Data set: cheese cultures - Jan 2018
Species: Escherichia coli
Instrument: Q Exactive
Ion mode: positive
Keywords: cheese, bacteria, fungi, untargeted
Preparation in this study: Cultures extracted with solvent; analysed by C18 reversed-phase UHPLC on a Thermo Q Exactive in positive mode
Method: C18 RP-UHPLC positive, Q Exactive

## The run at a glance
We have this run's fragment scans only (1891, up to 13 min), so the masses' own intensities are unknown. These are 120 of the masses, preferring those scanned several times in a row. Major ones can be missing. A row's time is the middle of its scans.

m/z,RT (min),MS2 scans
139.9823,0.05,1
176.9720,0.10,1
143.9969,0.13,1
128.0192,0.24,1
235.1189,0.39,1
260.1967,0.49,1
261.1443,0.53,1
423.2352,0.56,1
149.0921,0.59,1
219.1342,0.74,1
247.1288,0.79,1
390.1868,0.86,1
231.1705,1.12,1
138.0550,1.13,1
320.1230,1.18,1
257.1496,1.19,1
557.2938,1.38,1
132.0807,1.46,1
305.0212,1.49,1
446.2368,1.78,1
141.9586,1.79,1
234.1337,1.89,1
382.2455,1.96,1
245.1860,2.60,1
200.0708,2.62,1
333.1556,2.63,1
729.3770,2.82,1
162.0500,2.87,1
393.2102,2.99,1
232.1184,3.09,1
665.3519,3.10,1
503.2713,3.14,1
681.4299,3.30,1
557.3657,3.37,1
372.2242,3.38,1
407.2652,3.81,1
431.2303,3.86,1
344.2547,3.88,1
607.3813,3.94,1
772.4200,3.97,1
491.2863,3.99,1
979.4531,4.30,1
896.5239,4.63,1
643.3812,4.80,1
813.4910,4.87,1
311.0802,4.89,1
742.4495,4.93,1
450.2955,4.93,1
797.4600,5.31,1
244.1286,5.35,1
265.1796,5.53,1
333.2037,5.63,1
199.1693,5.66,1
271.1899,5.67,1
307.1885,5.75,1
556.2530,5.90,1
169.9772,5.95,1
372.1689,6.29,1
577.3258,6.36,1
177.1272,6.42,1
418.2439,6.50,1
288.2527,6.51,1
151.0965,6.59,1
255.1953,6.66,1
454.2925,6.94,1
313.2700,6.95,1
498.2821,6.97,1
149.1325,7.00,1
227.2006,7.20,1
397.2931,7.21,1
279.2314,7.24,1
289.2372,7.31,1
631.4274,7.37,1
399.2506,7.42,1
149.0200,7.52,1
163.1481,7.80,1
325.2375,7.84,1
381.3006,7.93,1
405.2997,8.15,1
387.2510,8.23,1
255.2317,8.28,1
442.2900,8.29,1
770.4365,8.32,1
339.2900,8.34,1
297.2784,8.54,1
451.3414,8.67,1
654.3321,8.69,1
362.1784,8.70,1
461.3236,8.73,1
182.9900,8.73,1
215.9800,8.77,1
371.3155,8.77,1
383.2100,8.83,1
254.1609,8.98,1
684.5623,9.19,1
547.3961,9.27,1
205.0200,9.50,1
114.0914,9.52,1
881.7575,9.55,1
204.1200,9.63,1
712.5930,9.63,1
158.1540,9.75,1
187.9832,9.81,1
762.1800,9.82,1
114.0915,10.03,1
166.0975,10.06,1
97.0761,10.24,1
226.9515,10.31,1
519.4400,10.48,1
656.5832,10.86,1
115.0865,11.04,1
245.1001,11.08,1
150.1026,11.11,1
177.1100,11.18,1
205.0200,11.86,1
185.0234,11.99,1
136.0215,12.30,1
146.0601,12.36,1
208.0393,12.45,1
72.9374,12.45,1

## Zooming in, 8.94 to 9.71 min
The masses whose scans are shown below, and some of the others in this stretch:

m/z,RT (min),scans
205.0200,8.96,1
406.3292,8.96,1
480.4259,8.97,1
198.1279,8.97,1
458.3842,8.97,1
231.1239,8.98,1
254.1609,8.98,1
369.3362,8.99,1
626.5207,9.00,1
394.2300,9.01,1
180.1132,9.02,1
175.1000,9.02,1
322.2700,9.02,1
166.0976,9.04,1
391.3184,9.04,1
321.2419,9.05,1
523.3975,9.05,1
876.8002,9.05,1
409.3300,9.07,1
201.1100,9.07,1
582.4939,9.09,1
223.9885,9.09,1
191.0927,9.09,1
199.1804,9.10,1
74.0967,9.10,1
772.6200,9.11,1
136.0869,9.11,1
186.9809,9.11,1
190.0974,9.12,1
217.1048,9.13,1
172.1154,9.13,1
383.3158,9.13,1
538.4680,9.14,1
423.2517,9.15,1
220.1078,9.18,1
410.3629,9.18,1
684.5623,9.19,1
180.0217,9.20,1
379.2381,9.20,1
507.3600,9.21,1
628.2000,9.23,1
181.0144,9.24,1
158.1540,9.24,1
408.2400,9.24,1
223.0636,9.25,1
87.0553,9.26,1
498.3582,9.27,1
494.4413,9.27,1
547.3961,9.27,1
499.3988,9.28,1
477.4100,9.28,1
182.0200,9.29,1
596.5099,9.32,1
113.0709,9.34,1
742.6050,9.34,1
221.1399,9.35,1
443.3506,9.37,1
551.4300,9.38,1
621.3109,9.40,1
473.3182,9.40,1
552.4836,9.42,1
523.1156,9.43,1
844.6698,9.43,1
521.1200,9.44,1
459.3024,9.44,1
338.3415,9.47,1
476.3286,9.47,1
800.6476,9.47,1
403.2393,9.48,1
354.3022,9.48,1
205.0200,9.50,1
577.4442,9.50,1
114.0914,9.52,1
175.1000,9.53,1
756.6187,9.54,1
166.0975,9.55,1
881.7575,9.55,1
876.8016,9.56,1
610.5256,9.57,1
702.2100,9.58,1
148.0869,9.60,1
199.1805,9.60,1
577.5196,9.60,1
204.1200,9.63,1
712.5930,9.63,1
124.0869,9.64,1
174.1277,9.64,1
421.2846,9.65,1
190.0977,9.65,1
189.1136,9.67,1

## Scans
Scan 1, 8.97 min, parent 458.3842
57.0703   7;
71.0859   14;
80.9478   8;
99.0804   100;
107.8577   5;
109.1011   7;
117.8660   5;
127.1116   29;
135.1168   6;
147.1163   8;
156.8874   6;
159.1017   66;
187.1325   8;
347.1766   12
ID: The ion is best explained as C26H52NO5+.
Annotated peaks:
- 187.1325 = C10H19O3+
- 159.1017 = C8H15O3+
- 147.1163 = C11H15+
- 135.1168 = C10H15+
- 127.1116 = C8H15O+
- 109.1011 = C8H13+
- 99.0804 = C6H11O+
- 71.0859 = C5H11+
- 57.0703 = C4H9+

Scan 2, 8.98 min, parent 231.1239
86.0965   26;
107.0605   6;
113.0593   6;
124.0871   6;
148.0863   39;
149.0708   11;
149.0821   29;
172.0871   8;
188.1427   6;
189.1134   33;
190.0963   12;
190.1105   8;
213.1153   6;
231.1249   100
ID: Composition C12H15N4O+; not identified further.
Annotated peaks:
- 231.1249 = precursor
- 190.1105 = C11H14N2O+•
- 189.1134 = C10H13N4+
- 172.0871 = C10H10N3+
- 149.0821 = C7H9N4+
- 149.0708 = C8H9N2O+
- 148.0863 = C8H10N3+
- 124.0871 = C6H10N3+
- 107.0605 = C6H7N2+

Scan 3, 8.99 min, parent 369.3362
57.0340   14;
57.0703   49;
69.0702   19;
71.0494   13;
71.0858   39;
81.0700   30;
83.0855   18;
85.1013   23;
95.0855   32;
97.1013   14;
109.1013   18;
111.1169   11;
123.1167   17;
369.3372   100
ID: Composition C23H45O3+; not identified further.
Annotated peaks:
- 369.3372 = precursor
- 123.1167 = C9H15+
- 111.1169 = C8H15+
- 109.1013 = C8H13+
- 97.1013 = C7H13+
- 95.0855 = C7H11+
- 85.1013 = C6H13+
- 83.0855 = C6H11+
- 81.0700 = C6H9+
- 71.0858 = C5H11+
- 71.0494 = C4H7O+
- 69.0702 = C5H9+
- 57.0703 = C4H9+
- 57.0340 = C3H5O+

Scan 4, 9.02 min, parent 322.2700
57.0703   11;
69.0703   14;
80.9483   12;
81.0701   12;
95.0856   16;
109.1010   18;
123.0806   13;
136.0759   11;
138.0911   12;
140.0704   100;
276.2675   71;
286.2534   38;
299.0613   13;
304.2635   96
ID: Small ions: 109.1010 C8H13+, 95.0856 C7H11+, 81.0701 C6H9+, 69.0703 C5H9+, 57.0703 C4H9+.

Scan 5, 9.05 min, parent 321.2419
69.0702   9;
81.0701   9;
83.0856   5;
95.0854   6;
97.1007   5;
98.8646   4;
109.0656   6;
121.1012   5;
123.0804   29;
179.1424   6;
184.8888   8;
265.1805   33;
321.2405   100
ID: Composition C20H33O3+; not identified further.
Annotated peaks:
- 321.2405 = precursor
- 265.1805 = C16H25O3+
- 179.1424 = C12H19O+
- 123.0804 = C8H11O+
- 121.1012 = C9H13+
- 109.0656 = C7H9O+
- 97.1007 = C7H13+
- 95.0854 = C7H11+
- 83.0856 = C6H11+
- 81.0701 = C6H9+
- 69.0702 = C5H9+
Structure candidates for C20H32O3 [M+H]+, most likely first:
- 12,15-Epoxy-13,14-dimethyloctadeca-12,14,16-trienoic acid, CC=Cc1oc(CCCCCCCCCCC(=O)O)c(C)c1C, p=0.06
- methyl (E)-9-(3-methyl-5-pentylfuran-2-yl)non-8-enoate, CCCCCc1cc(C)c(C=CCCCCCCC(=O)OC)o1, p=0.05
- other, p=0.89

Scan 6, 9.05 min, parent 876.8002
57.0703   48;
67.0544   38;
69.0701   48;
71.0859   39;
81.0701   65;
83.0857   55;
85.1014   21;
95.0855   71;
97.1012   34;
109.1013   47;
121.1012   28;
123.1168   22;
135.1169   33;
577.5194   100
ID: Lipid: TG 52:2 (C55H102O6, [M+NH4]+). Only the total of carbons and double bonds is known.
Annotated peaks:
- 577.5194 = C37H69O4+
- 135.1169 = C10H15+
- 123.1168 = C9H15+
- 121.1012 = C9H13+
- 109.1013 = C8H13+
- 97.1012 = C7H13+
- 95.0855 = C7H11+
- 85.1014 = C6H13+
- 83.0857 = C6H11+
- 81.0701 = C6H9+
- 71.0859 = C5H11+
- 69.0701 = C5H9+
- 67.0544 = C5H7+
- 57.0703 = C4H9+

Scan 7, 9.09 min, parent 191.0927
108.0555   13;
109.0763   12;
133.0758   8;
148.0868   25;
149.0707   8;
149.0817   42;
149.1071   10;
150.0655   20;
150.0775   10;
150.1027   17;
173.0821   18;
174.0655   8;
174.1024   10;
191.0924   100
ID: Composition C9H11N4O+; not identified further.
Annotated peaks:
- 191.0924 = precursor
- 174.0655 = C9H8N3O+
- 173.0821 = C9H9N4+
- 150.0655 = C7H8N3O+
- 149.0817 = C7H9N4+
- 149.0707 = C8H9N2O+
- 148.0868 = C8H10N3+
- 133.0758 = C8H9N2+
- 109.0763 = C6H9N2+
- 108.0555 = C5H6N3+

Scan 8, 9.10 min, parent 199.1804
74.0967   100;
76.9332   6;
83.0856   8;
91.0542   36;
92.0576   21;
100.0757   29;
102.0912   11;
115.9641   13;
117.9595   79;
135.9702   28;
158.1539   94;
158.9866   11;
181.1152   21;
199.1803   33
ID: Composition C11H23N2O+; not identified further. Class: Organic carbonic acids and derivatives.
Annotated peaks:
- 199.1803 = precursor
- 158.1539 = C9H20NO+
- 102.0912 = C5H12NO+
- 100.0757 = C5H10NO+
- 91.0542 = C7H7+
- 83.0856 = C6H11+
- 74.0967 = C4H12N+

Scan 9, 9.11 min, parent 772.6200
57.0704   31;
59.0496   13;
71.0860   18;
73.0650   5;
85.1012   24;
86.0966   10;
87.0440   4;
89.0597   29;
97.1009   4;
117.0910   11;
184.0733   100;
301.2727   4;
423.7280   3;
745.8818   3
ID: Lipid: PC O-36:2 (C44H86NO7P, [M+H]+). Only the total of carbons and double bonds is known.
Annotated peaks:
- 184.0733 = C5H15NO4P+
- 117.0910 = C6H13O2+
- 86.0966 = C5H12N+
- 85.1012 = C6H13+
- 73.0650 = C4H9O+
- 71.0860 = C5H11+
- 59.0496 = C3H7O+
- 57.0704 = C4H9+

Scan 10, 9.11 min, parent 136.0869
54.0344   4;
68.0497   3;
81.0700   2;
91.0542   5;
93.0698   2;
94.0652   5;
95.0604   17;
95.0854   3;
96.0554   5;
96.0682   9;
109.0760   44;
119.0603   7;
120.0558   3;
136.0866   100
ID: Composition C7H10N3+; not identified further.
Annotated peaks:
- 136.0866 = precursor
- 120.0558 = C6H6N3+
- 119.0603 = C7H7N2+
- 109.0760 = C6H9N2+
- 96.0554 = C4H6N3+
- 95.0604 = C5H7N2+
- 94.0652 = C6H8N+
- 81.0700 = C6H9+
- 68.0497 = C4H6N+
- 54.0344 = C3H4N+

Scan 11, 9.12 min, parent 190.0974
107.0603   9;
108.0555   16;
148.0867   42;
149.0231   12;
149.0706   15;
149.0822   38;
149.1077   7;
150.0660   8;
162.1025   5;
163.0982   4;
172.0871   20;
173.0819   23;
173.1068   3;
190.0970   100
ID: Composition C10H12N3O+; not identified further.
Annotated peaks:
- 190.0970 = precursor
- 172.0871 = C10H10N3+
- 162.1025 = C9H12N3+
- 150.0660 = C7H8N3O+
- 149.0706 = C8H9N2O+
- 148.0867 = C8H10N3+
- 108.0555 = C5H6N3+
- 107.0603 = C6H7N2+

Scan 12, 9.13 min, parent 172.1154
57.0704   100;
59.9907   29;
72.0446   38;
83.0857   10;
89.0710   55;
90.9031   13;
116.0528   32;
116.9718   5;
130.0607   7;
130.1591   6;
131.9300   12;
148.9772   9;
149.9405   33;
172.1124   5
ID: Likely formula C9H17NS ([M+H]+, ion C9H18NS+).
Annotated peaks:
- 116.0528 = C5H10NS+
- 83.0857 = C6H11+
- 59.9907 = CH2NS+
- 57.0704 = C4H9+
Structure candidates for C9H17NS [M+H]+, most likely first:
- CC(C)CCCCCN=C=S (in silico), p=0.15
- 1-isothiocyanato-2,4,4-trimethylpentane, CC(CN=C=S)CC(C)(C)C, p=0.09
- 2-isothiocyanato-2,4,4-trimethylpentane, CC(C)(C)CC(C)(C)N=C=S, p=0.07
- other, p=0.69

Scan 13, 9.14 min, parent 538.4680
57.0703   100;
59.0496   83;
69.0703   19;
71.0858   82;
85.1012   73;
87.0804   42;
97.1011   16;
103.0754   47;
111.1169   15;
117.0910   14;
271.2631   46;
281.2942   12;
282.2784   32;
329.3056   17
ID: Composition C29H64NO7+; not identified further. Class: Organooxygen compounds.
Annotated peaks:
- 282.2784 = C18H36NO+
- 271.2631 = C17H35O2+
- 117.0910 = C6H13O2+
- 111.1169 = C8H15+
- 103.0754 = C5H11O2+
- 97.1011 = C7H13+
- 87.0804 = C5H11O+
- 85.1012 = C6H13+
- 71.0858 = C5H11+
- 69.0703 = C5H9+
- 59.0496 = C3H7O+
- 57.0703 = C4H9+

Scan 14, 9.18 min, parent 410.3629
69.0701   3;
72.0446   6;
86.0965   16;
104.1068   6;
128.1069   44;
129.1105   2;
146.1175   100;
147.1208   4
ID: Likely formula C25H47NO3 ([M+H]+, ion C25H48NO3+). Class: Fatty Acyls.
Annotated peaks:
- 146.1175 = C7H16NO2+
- 128.1069 = C7H14NO+
- 104.1068 = C5H14NO+
- 86.0965 = C5H12N+
- 72.0446 = C3H6NO+

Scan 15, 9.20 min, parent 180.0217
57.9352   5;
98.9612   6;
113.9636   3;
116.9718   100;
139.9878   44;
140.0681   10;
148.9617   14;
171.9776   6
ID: Reads as inorganic or metal-containing ion.

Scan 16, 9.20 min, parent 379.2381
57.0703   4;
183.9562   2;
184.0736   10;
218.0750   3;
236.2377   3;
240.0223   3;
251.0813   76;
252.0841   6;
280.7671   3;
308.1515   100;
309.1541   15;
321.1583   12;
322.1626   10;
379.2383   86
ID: Likely formula C24H30N2O2 ([M+H]+, ion C24H31N2O2+). Class: Anthracenes.
Annotated peaks:
- 379.2383 = precursor
- 308.1515 = C19H20N2O2+•
- 251.0813 = C15H11N2O2+
Structure candidates for C24H30N2O2 [M+H]+, most likely first:
- 1,4-bis(pentylamino)anthracene-9,10-dione, CCCCCNc1ccc(NCCCCC)c2c1C(=O)c1ccccc1C2=O, p=0.48
- 1,4-bis(3-methylbutylamino)anthracene-9,10-dione, CC(C)CCNc1ccc(NCCC(C)C)c2c1C(=O)c1ccccc1C2=O, p=0.05
- 1,4-bis(2-methylbutylamino)anthracene-9,10-dione, CCC(C)CNc1ccc(NCC(C)CC)c2c1C(=O)c1ccccc1C2=O, p=0.04
- 1,5-bis(pentylamino)anthracene-9,10-dione, CCCCCNc1cccc2c1C(=O)c1cccc(NCCCCC)c1C2=O, p=0.03
- other, p=0.40

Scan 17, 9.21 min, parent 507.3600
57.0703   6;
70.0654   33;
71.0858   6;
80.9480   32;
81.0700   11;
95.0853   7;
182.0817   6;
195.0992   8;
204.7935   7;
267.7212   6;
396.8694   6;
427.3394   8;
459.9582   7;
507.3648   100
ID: Small ions: 95.0853 C7H11+, 81.0700 C6H9+, 71.0858 C5H11+, 70.0654 C4H8N+, 57.0703 C4H9+. Commonly read as 70.0654 (proline immonium), though other structures fit.

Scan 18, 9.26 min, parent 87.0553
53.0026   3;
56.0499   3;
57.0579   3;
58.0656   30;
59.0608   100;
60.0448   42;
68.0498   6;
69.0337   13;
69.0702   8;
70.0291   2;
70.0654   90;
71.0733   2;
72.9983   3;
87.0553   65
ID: Likely formula C3H6N2O ([M+H]+, ion C3H7N2O+). Class: Carboxylic acids and derivatives.
Annotated peaks:
- 87.0553 = precursor
- 60.0448 = C2H6NO+
- 59.0608 = C2H7N2+
Structure candidates for C3H6N2O [M+H]+, most likely first:
- N-methanimidoyl-N-methylformamide, CN(C=N)C=O, p=0.31
- 3-aminoazetidin-2-one, NC1CNC1=O, p=0.07
- N-(methyliminomethyl)formamide, CN=CNC=O, p=0.05
- other, p=0.57

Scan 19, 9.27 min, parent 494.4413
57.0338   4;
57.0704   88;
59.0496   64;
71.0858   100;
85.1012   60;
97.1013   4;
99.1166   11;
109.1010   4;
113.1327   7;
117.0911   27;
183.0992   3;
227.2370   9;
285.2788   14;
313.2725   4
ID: Likely formula C27H56O6 ([M+NH4]+, ion C27H60NO6+). Class: Organooxygen compounds.
Annotated peaks:
- 227.2370 = C15H31O+
- 117.0911 = C6H13O2+
- 113.1327 = C8H17+
- 99.1166 = C7H15+
- 85.1012 = C6H13+
- 71.0858 = C5H11+
- 59.0496 = C3H7O+
- 57.0704 = C4H9+
- 57.0338 = C3H5O+
Structure candidates for C27H56O6 [M+NH4]+, most likely first:
- CCCCCCCCCCCCOCC(C)OCC(C)OCC(C)OCC(C)OCC(C)O (in silico), p=0.19
- CCCCCCCCCCCCOC(C)COC(C)COC(C)COC(C)COC(C)CO, p=0.12
- other, p=0.69

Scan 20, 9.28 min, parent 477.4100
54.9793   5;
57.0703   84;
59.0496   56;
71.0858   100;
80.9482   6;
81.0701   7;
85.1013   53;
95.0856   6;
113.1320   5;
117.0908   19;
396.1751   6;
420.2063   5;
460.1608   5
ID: Ranked ion formulas (unconfirmed): C34H53O+ 0.60. Assuming C34H53O+: assigned ions: 113.1320 C8H17+, 95.0856 C7H11+, 85.1013 C6H13+, 81.0701 C6H9+, 71.0858 C5H11+, 59.0496 C3H7O+, 57.0703 C4H9+.

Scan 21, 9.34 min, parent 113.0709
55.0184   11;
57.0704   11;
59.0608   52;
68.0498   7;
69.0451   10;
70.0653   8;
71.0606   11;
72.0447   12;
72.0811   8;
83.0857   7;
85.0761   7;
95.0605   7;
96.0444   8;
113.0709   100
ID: Likely formula C5H8N2O ([M+H]+, ion C5H9N2O+).
Annotated peaks:
- 113.0709 = precursor
- 96.0444 = C5H6NO+
- 95.0605 = C5H7N2+
- 85.0761 = C4H9N2+
- 72.0447 = C3H6NO+
- 71.0606 = C3H7N2+
- 70.0653 = C4H8N+
- 69.0451 = C3H5N2+
- 68.0498 = C4H6N+
- 59.0608 = C2H7N2+
- 57.0704 = C4H9+
- 55.0184 = C3H3O+
Structure candidates for C5H8N2O [M+H]+, most likely first:
- 2-methyl-4,5-dihydro-1H-pyrimidin-6-one, CC1=NCCC(=O)N1, p=0.09
- N-(1-aminoethylidene)prop-2-enamide, C=CC(=O)N=C(C)N, p=0.04
- 6-Methyl-2,3,4,5-tetrahydropyridazin-3-one, CC1=NNC(=O)CC1, p=0.04
- other, p=0.83

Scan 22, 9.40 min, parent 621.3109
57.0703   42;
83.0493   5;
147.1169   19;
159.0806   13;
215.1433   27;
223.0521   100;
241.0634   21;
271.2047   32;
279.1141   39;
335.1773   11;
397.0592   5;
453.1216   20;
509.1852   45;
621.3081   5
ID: Likely formula C33H50O7P2 ([M+H]+, ion C33H51O7P2+).
Annotated peaks:
- 621.3081 = precursor
- 509.1852 = C25H35O7P2+
- 453.1216 = C21H27O7P2+
- 397.0592 = C17H19O7P2+
- 335.1773 = C19H28O3P+
- 279.1141 = C15H20O3P+
- 271.2047 = C19H27O+
- 241.0634 = C11H14O4P+
- 223.0521 = C11H12O3P+
- 215.1433 = C15H19O+
- 159.0806 = C11H11O+
- 147.1169 = C11H15+
- 83.0493 = C5H7O+
- 57.0703 = C4H9+

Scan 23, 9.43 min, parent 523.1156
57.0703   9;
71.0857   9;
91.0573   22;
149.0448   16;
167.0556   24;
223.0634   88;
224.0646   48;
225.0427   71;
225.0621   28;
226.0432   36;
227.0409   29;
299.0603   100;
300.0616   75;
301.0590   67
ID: Reads as siloxane background ion.

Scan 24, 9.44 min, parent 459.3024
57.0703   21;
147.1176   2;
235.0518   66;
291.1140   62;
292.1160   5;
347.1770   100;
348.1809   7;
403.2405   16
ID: Likely formula C28H43O3P ([M+H]+, ion C28H44O3P+). Class: Benzene and substituted derivatives.
Annotated peaks:
- 403.2405 = C24H36O3P+
- 347.1770 = C20H28O3P+
- 291.1140 = C16H20O3P+
- 235.0518 = C12H12O3P+
- 57.0703 = C4H9+
Structure candidates for C28H43O3P [M+H]+, most likely first:
- bis(2,4-ditert-butylphenyl) hydrogen phosphite, CC(C)(C)c1ccc(OP(O)Oc2ccc(C(C)(C)C)cc2C(C)(C)C)c(C(C)(C)C)c1, p=0.49
- bis(3,5-ditert-butylphenyl) hydrogen phosphite, CC(C)(C)c1cc(OP(O)Oc2cc(C(C)(C)C)cc(C(C)(C)C)c2)cc(C(C)(C)C)c1, p=0.03
- bis(3,4-ditert-butylphenyl) hydrogen phosphite, CC(C)(C)c1ccc(OP(O)Oc2ccc(C(C)(C)C)c(C(C)(C)C)c2)cc1C(C)(C)C, p=0.03
- other, p=0.45

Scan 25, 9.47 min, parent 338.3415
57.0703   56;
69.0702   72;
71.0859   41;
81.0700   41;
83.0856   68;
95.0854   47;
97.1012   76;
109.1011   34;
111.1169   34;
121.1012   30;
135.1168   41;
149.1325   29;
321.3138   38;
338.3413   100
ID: C22H43NO, seen as [M+H]+: FA 22:1 amide. The chain is known only by its carbons and double bonds.
Annotated peaks:
- 338.3413 = precursor
- 321.3138 = C22H41O+
- 149.1325 = C11H17+
- 135.1168 = C10H15+
- 121.1012 = C9H13+
- 111.1169 = C8H15+
- 109.1011 = C8H13+
- 97.1012 = C7H13+
- 95.0854 = C7H11+
- 83.0856 = C6H11+
- 81.0700 = C6H9+
- 71.0859 = C5H11+
- 69.0702 = C5H9+
- 57.0703 = C4H9+

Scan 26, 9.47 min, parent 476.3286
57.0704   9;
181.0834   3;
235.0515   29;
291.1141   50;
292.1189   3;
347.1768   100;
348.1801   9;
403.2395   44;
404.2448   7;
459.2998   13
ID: Appears at about the same time as scan 24, and the two masses fit one molecule, C28H43O3P, as [M+H]+ there and [M+NH4]+ here. Tentatively bis(2,4-ditert-butylphenyl) hydrogen phosphite, CC(C)(C)c1ccc(OP(O)Oc2ccc(C(C)(C)C)cc2C(C)(C)C)c(C(C)(C)C)c1 (C28H43O3P, [M+NH4]+). Class: Benzene and substituted derivatives.
Annotated peaks:
- 403.2395 = C24H36O3P+
- 347.1768 = C20H28O3P+
- 291.1141 = C16H20O3P+
- 235.0515 = C12H12O3P+
- 57.0704 = C4H9+
Structure candidates for C28H43O3P [M+NH4]+, most likely first:
- bis(2,4-ditert-butylphenyl) hydrogen phosphite, CC(C)(C)c1ccc(OP(O)Oc2ccc(C(C)(C)C)cc2C(C)(C)C)c(C(C)(C)C)c1, p=0.59
- other, p=0.41

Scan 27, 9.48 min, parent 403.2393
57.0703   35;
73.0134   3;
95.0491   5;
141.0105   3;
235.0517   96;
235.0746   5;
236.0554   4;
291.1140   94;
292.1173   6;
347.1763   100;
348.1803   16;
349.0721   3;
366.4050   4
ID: Likely formula C24H35O3P ([M+H]+, ion C24H36O3P+). Class: Benzene and substituted derivatives.
Annotated peaks:
- 347.1763 = C20H28O3P+
- 291.1140 = C16H20O3P+
- 235.0517 = C12H12O3P+
- 57.0703 = C4H9+
Structure candidates for C24H35O3P [M+H]+, most likely first:
- CC(C)(C)c1ccc(OP(O)Oc2ccc(C(C)(C)C)cc2C(C)(C)C)cc1, p=0.12
- CC(C)(C)c1ccc(OP(O)Oc2ccccc2C(C)(C)C)c(C(C)(C)C)c1, p=0.09
- CCCCOP(Oc1ccc(C(C)(C)C)cc1)Oc1ccc(C(C)(C)C)cc1 (in silico), p=0.04
- other, p=0.75

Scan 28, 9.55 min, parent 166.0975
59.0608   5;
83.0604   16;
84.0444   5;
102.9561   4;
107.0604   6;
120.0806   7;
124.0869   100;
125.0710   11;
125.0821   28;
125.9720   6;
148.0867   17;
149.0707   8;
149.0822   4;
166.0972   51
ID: Likely formula C8H11N3O ([M+H]+, ion C8H12N3O+).
Annotated peaks:
- 166.0972 = precursor
- 149.0707 = C8H9N2O+
- 148.0867 = C8H10N3+
- 125.0710 = C6H9N2O+
- 124.0869 = C6H10N3+
- 107.0604 = C6H7N2+
- 84.0444 = C4H6NO+
- 83.0604 = C4H7N2+
- 59.0608 = C2H7N2+
Structure candidates for C8H11N3O [M+H]+, most likely first:
- N-(2,5-dimethylpyrimidin-4-yl)acetamide, CC(=O)Nc1nc(C)ncc1C (in silico), p=0.09
- CC(=O)Nc1cnc(C)nc1C (in silico), p=0.04
- CC(=O)Nc1nc(C)cnc1C (in silico), p=0.04
- other, p=0.83

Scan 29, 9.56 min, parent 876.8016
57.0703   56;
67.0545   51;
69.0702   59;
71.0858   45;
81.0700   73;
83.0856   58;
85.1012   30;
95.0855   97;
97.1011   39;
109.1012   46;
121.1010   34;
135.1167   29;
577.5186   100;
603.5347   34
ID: Lipid: TG 52:2 (C55H102O6, [M+NH4]+). Only the total of carbons and double bonds is known.
Annotated peaks:
- 603.5347 = C39H71O4+
- 577.5186 = C37H69O4+
- 135.1167 = C10H15+
- 121.1010 = C9H13+
- 109.1012 = C8H13+
- 97.1011 = C7H13+
- 95.0855 = C7H11+
- 85.1012 = C6H13+
- 83.0856 = C6H11+
- 81.0700 = C6H9+
- 71.0858 = C5H11+
- 69.0702 = C5H9+
- 67.0545 = C5H7+
- 57.0703 = C4H9+

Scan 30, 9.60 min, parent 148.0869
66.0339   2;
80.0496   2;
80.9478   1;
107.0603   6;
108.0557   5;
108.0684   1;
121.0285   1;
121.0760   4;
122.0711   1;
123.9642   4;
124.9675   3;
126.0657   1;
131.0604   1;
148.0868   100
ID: Composition C8H10N3+; not identified further. May be an in-source fragment.
Annotated peaks:
- 148.0868 = precursor
- 131.0604 = C8H7N2+
- 122.0711 = C6H8N3+
- 121.0760 = C7H9N2+
- 108.0684 = C6H8N2+•
- 108.0557 = C5H6N3+
- 107.0603 = C6H7N2+
- 80.0496 = C5H6N+
- 66.0339 = C4H4N+

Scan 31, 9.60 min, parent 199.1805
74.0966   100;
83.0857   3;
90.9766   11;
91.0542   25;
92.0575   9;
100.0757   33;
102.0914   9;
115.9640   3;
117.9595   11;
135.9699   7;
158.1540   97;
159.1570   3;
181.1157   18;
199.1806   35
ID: Composition C11H23N2O+; not identified further. Class: Organic carbonic acids and derivatives.
Annotated peaks:
- 199.1806 = precursor
- 158.1540 = C9H20NO+
- 102.0914 = C5H12NO+
- 100.0757 = C5H10NO+
- 91.0542 = C7H7+
- 74.0966 = C4H12N+

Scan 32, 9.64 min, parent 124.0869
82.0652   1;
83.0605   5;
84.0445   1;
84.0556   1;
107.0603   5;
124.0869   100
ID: Composition C6H10N3+; not identified further.
Annotated peaks:
- 124.0869 = precursor
- 107.0603 = C6H7N2+
- 84.0556 = C3H6N3+
- 83.0605 = C4H7N2+
- 82.0652 = C5H8N+

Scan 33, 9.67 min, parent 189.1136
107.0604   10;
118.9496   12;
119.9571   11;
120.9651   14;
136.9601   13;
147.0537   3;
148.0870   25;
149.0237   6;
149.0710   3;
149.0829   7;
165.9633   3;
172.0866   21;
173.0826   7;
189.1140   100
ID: Composition C10H13N4+; not identified further.
Annotated peaks:
- 189.1140 = precursor
- 173.0826 = C9H9N4+
- 172.0866 = C10H10N3+
- 149.0829 = C7H9N4+
- 148.0870 = C8H10N3+
- 107.0604 = C6H7N2+

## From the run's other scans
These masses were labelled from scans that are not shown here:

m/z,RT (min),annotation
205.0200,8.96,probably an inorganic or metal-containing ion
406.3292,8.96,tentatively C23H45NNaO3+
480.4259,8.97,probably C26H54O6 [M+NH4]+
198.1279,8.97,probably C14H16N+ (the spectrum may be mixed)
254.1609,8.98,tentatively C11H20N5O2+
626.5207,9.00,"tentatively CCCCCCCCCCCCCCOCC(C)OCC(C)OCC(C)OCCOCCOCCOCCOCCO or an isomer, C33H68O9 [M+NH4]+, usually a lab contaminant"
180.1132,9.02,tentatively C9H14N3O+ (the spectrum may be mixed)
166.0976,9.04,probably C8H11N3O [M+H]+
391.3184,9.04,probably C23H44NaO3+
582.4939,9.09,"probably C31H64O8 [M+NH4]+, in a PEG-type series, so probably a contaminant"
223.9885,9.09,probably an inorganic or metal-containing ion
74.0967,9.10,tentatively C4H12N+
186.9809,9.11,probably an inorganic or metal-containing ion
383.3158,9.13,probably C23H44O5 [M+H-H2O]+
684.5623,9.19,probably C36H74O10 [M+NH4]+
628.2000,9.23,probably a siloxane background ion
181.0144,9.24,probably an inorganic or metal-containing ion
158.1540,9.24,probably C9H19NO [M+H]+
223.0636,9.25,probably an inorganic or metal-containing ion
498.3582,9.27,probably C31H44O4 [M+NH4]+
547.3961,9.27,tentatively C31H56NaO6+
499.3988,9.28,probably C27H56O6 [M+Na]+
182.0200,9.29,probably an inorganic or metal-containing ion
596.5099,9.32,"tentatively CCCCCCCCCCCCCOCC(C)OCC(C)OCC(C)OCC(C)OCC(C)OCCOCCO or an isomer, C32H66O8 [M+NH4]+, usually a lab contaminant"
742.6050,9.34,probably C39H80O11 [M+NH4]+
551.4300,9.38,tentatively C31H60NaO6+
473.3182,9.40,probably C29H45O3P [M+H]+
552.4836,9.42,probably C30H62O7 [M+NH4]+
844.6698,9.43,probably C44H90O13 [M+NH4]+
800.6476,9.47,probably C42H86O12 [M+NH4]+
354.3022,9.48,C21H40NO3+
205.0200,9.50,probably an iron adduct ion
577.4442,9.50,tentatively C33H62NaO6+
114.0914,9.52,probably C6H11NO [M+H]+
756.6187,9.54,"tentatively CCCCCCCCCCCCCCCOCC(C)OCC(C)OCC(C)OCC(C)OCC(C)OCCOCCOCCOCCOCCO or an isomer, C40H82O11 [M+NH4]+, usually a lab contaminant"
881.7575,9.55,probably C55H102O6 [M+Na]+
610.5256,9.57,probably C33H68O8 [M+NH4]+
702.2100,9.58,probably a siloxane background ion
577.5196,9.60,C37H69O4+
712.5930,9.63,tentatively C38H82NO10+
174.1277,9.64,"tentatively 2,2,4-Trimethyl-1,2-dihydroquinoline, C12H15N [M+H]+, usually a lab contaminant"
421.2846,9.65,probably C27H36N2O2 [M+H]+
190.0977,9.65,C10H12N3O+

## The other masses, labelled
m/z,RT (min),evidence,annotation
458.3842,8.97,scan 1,C26H52NO5+
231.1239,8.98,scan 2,C12H15N4O+
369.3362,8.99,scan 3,C23H45O3+
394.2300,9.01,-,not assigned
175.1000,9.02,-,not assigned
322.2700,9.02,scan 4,not assigned
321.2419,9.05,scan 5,C20H33O3+
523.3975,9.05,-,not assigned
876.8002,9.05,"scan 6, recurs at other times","TG 52:2, C55H102O6 [M+NH4]+ (perhaps background, or a peak's tail)"
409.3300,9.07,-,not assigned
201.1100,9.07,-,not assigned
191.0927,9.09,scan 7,C9H11N4O+
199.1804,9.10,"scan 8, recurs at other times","C11H23N2O+ (perhaps background, or a peak's tail)"
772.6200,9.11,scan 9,"PC O-36:2, C44H86NO7P [M+H]+"
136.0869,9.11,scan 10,C7H10N3+
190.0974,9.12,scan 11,C10H12N3O+
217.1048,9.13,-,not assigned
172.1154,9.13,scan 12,probably C9H17NS [M+H]+
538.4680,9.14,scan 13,"C29H64NO7+, in a PEG-type series, so probably a contaminant"
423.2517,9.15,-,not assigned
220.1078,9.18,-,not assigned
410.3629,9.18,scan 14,probably C25H47NO3 [M+H]+
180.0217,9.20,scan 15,probably an inorganic or metal-containing ion
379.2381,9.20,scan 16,probably C24H30N2O2 [M+H]+
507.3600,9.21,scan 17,not assigned
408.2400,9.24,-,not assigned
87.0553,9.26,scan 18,probably C3H6N2O [M+H]+
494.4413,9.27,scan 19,"probably C27H56O6 [M+NH4]+, in a PEG-type series, so probably a contaminant"
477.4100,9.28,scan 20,not assigned
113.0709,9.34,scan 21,probably C5H8N2O [M+H]+
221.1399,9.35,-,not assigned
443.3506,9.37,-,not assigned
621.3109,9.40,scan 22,probably C33H50O7P2 [M+H]+
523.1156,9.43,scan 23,probably a siloxane background ion
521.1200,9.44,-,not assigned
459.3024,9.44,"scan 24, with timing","probably [M+H]+ of the molecule that gives 476.3286 (C28H43O3P), usually a lab contaminant"
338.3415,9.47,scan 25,"putatively FA 22:1 amide, C22H43NO [M+H]+, usually a lab contaminant"
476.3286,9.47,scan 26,"tentatively bis(2,4-ditert-butylphenyl) hydrogen phosphite, C28H43O3P [M+NH4]+, usually a lab contaminant"
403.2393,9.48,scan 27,probably C24H35O3P [M+H]+
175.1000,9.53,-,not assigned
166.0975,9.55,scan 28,probably C8H11N3O [M+H]+
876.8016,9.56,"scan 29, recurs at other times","TG 52:2, C55H102O6 [M+NH4]+ (perhaps background, or a peak's tail)"
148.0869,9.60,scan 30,C8H10N3+
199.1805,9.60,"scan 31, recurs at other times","C11H23N2O+ (perhaps background, or a peak's tail)"
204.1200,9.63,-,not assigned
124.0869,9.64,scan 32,C6H10N3+
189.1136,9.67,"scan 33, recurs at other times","C10H13N4+ (perhaps background, or a peak's tail)"

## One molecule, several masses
- At 9.47 min, 2 masses probably come from one molecule, tentatively bis(2,4-ditert-butylphenyl) hydrogen phosphite (C28H43O3P), usually a lab contaminant: 476.3286 [M+NH4]+ and 459.3024 [M+H]+.